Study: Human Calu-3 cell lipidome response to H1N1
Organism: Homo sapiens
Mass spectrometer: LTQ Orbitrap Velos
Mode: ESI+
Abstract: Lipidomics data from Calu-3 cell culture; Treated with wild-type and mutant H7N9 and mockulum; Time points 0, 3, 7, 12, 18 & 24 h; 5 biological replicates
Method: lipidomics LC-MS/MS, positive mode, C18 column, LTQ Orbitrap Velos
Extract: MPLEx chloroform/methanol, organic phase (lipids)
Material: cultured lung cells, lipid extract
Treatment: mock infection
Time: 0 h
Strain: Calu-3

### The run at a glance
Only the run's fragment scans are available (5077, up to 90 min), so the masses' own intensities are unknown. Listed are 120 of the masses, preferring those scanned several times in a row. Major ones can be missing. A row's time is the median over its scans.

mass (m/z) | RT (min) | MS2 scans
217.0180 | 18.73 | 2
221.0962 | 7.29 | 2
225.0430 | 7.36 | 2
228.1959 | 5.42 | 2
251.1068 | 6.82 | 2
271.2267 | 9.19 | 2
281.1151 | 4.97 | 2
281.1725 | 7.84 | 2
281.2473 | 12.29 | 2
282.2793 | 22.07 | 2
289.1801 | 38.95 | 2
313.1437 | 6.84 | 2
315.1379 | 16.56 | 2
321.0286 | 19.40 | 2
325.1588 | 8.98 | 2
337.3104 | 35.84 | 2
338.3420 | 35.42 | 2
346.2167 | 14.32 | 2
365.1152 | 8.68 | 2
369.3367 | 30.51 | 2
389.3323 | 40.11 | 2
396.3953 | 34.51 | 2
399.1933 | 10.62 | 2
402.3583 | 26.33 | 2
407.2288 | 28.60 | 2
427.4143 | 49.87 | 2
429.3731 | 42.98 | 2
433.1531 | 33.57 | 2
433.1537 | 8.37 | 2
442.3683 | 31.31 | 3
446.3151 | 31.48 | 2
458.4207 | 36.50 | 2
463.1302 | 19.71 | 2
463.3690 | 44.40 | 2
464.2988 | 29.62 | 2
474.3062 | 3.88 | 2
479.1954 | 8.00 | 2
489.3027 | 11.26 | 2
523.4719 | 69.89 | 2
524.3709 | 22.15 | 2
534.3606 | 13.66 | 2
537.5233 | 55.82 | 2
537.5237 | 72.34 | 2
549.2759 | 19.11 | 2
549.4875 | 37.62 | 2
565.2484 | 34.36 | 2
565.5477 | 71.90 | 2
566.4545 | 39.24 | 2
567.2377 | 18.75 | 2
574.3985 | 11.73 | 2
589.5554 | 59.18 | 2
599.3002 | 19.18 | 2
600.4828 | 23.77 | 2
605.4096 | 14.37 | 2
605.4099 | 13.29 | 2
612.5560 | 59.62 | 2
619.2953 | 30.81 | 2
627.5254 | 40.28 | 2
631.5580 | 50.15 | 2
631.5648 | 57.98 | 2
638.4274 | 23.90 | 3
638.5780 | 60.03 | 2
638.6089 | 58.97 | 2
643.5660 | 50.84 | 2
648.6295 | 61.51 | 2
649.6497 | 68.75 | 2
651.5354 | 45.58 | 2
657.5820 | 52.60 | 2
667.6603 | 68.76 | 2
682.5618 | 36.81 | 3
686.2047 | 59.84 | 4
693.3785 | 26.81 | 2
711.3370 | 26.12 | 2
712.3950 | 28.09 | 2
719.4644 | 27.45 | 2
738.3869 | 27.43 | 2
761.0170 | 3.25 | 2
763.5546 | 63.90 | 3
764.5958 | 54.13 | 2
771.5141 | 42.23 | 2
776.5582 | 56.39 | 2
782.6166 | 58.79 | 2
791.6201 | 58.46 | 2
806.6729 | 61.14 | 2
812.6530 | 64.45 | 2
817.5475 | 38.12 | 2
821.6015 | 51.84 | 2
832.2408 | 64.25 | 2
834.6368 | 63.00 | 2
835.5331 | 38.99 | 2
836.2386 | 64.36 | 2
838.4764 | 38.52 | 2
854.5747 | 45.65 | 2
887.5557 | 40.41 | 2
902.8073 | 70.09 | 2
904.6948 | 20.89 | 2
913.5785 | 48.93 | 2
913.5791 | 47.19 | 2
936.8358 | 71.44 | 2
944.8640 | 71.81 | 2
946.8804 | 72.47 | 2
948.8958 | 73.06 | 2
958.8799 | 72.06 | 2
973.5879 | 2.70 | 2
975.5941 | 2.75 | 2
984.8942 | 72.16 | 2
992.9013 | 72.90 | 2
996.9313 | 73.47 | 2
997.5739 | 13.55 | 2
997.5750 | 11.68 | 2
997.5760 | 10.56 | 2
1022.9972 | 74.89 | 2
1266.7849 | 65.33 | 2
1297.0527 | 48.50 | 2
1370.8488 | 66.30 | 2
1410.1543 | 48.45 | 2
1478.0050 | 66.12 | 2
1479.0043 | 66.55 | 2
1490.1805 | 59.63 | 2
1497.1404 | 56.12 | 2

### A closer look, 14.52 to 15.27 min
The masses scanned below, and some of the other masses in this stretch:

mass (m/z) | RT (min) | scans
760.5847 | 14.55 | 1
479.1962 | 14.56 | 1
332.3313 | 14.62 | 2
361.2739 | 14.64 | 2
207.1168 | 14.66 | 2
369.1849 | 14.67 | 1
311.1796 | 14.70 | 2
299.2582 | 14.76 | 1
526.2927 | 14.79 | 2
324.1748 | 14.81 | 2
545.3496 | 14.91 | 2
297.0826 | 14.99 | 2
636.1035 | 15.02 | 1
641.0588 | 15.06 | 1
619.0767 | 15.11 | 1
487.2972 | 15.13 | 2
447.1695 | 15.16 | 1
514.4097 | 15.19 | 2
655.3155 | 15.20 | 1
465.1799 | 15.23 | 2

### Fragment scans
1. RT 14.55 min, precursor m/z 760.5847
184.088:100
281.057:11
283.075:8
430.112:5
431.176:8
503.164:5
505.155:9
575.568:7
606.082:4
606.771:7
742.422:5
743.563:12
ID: Ion formula probably C42H83NO8P+. Likely class: Glycerophospholipids.
Peak assignments:
- 281.057 C13H14O5P+

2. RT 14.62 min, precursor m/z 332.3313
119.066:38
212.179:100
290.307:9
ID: Composition C23H42N+; not identified further. This scan alone may not settle the call.

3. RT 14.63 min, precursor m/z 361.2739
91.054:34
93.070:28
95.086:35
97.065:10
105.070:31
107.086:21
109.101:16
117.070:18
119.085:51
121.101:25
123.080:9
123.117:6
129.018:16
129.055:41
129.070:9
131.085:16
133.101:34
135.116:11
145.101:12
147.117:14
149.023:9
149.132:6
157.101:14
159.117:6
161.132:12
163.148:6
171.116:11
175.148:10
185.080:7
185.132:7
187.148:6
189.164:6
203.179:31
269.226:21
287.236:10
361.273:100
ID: Composition C23H37O3+; not identified further.
Peak assignments:
- 91.054 C7H7+
- 93.070 C7H9+
- 95.086 C7H11+
- 97.065 C6H9O+
- 105.070 C8H9+
- 107.086 C8H11+
- 109.101 C8H13+
- 117.070 C9H9+
- 119.085 C9H11+
- 121.101 C9H13+
- 123.080 C8H11O+
- 123.117 C9H15+
- 129.055 C6H9O3+
- 129.070 C10H9+
- 131.085 C10H11+
- 133.101 C10H13+
- 135.116 C10H15+
- 145.101 C11H13+
- 147.117 C11H15+
- 149.023 C8H5O3+
- 149.132 C11H17+
- 157.101 C12H13+
- 159.117 C12H15+
- 161.132 C12H17+
- 163.148 C12H19+ (loss of C11H18O3)
- 171.116 C13H15+ (loss of C10H22O3)
- 175.148 C13H19+ (loss of C10H18O3)
- 185.132 C14H17+ (loss of C9H20O3)
- 187.148 C14H19+ (loss of C9H18O3)
- 189.164 C14H21+ (loss of C9H16O3)
- 203.179 C15H23+ (loss of C8H14O3)
- 269.226 C20H29+ (loss of C3H8O3)
- 287.236 C20H31O+ (loss of C3H6O2)
- 361.273 C23H37O3+ precursor

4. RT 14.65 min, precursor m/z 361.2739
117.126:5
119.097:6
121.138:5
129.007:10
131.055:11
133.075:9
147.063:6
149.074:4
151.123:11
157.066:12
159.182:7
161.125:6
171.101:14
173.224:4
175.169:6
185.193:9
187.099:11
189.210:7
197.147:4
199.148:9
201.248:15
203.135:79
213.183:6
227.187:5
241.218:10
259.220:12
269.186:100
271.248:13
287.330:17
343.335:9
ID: Ion formula probably C23H37O3+. Much of the strong signal is not assigned to this ion.

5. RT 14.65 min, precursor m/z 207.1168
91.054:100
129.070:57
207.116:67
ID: Composition C16H15+; not identified further.
Peak assignments:
- 91.054 C7H7+ (loss of C9H8)
- 129.070 C10H9+ (loss of C6H6)
- 207.116 C16H15+ precursor

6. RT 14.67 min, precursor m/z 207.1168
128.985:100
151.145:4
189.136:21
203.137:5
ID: Composition C16H15+; not identified further. This scan alone may not settle the call. Much of the strong signal is not assigned to this ion.

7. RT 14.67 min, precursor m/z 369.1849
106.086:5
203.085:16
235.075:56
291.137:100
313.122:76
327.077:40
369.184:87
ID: Ion formula probably C26H25O2+.
Peak assignments:
- 203.085 C16H11+ (loss of C10H14O2)
- 235.075 C16H11O2+ (loss of C10H14)
- 291.137 C20H19O2+ (loss of C6H6)
- 313.122 C22H17O2+ (loss of C4H8)
- 369.184 C26H25O2+ precursor

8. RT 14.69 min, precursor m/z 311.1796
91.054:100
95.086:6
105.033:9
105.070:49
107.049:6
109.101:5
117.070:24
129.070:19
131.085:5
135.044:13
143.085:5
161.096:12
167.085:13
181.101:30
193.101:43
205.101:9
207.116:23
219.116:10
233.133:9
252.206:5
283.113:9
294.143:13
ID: Ion formula probably C24H23+.
Peak assignments:
- 91.054 C7H7+
- 95.086 C7H11+
- 105.070 C8H9+
- 109.101 C8H13+
- 117.070 C9H9+ (loss of C15H14)
- 129.070 C10H9+ (loss of C14H14)
- 131.085 C10H11+ (loss of C14H12)
- 143.085 C11H11+ (loss of C13H12)
- 167.085 C13H11+ (loss of C11H12)
- 181.101 C14H13+ (loss of C10H10)
- 193.101 C15H13+ (loss of C9H10)
- 205.101 C16H13+ (loss of C8H10)
- 207.116 C16H15+ (loss of C8H8)
- 219.116 C17H15+ (loss of C7H8)
- 233.133 C18H17+ (loss of C6H6)

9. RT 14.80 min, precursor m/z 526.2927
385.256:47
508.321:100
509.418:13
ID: Composition C27H45NO7P+; not identified further. This scan alone may not settle the call. Much of the strong signal is not assigned to this ion.

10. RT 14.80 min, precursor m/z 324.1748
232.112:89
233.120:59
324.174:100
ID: Composition C24H22N+; not identified further.
Peak assignments:
- 232.112 C17H14N+ (loss of C7H8)
- 233.120 C17H15N+•
- 324.174 C24H22N+ precursor

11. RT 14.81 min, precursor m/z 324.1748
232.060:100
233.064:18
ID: Composition C24H22N+; not identified further. This scan alone may not settle the call. Much of the strong signal is not assigned to this ion.

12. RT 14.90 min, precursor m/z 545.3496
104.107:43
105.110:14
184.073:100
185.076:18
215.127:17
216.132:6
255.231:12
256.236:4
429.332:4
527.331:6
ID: Ion formula probably C31H50N2O4P+. Another ion of the same compound would help confirm this.
Peak assignments:
- 104.107 C5H14NO+
- 184.073 C5H15NO4P+

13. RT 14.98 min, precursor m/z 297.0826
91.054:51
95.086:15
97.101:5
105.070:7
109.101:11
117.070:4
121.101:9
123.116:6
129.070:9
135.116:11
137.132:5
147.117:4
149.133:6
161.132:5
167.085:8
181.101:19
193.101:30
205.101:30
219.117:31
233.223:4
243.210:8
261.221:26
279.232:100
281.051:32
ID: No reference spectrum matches. No confident formula. Fragments with one fitting formula: 95.086 C7H11+, 91.054 C7H7+. Often a marker: 91.054 (benzyl or tropylium); isomers are possible.

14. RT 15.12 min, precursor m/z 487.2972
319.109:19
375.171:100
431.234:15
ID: Ion C29H44O4P+, likely [M+H]+ of C29H43O4P; structure open.
Peak assignments:
- 319.109 C17H20O4P+ (loss of C12H24)
- 375.171 C21H28O4P+ (loss of C8H16)
- 431.234 C25H36O4P+ (loss of C4H8)
Chance of each structure for C29H43O4P [M+H]+:
- CC(C)(C)c1cc2c(c(C(C)(C)C)c1)OP(=O)(O)Oc1c(cc(C(C)(C)C)cc1C(C)(C)C)C2 (0.48)
- CC(C)(C)c1ccc2c(C(C)(C)C)c1Cc1c(C(C)(C)C)ccc(c1C(C)(C)C)OP(=O)(O)O2 (0.04)
- COP1(=O)Oc2c(cc(C(C)(C)C)cc2C(C)(C)C)-c2cc(C(C)(C)C)cc(C(C)(C)C)c2O1 (0.04)
- CC(C)(C)c1cc2c(c(C(C)(C)C)c1)Cc1c(cc(C(C)(C)C)cc1C(C)(C)C)OP(=O)(O)O2 (0.04)
- not listed (0.40)

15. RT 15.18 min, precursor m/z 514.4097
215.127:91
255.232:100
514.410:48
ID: Ion formula probably C29H56NO6+.
Peak assignments:
- 215.127 C11H19O4+
- 255.232 C16H31O2+
- 514.410 C29H56NO6+ precursor

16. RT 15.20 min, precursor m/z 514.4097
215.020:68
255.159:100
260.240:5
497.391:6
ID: Ion formula probably C29H56NO6+. This scan alone may not settle the call.
Peak assignments:
- 255.159 C14H23O4+

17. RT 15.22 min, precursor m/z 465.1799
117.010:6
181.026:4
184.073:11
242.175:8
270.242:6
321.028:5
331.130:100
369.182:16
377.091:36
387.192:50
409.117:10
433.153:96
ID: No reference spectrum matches. No confident formula. Mass differences fit CH4O to 433.153, C4H8 to 409.117.

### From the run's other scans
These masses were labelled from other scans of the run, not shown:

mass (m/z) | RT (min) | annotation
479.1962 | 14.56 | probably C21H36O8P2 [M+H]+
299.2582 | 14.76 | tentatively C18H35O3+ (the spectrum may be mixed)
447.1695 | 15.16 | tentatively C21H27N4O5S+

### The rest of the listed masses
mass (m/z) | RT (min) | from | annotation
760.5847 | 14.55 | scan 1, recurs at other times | tentatively C42H83NO8P+ (perhaps background, or a peak's tail)
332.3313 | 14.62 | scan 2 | probably C23H42N+
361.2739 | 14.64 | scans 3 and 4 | C23H37O3+
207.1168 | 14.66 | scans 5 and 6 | C16H15+
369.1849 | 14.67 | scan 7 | tentatively C26H25O2+
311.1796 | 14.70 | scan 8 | tentatively C24H23+
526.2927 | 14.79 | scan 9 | probably C27H45NO7P+ (the spectrum may be mixed)
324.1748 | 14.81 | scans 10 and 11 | C24H22N+
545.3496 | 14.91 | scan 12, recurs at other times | tentatively C31H50N2O4P+ (perhaps background, or a peak's tail)
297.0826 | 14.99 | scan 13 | unassigned
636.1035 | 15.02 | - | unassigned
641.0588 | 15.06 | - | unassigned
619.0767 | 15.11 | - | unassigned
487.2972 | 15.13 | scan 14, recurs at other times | probably C29H43O4P [M+H]+ (perhaps background, or a peak's tail)
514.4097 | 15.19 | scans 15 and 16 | tentatively C29H56NO6+
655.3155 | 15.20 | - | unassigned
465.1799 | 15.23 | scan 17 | unassigned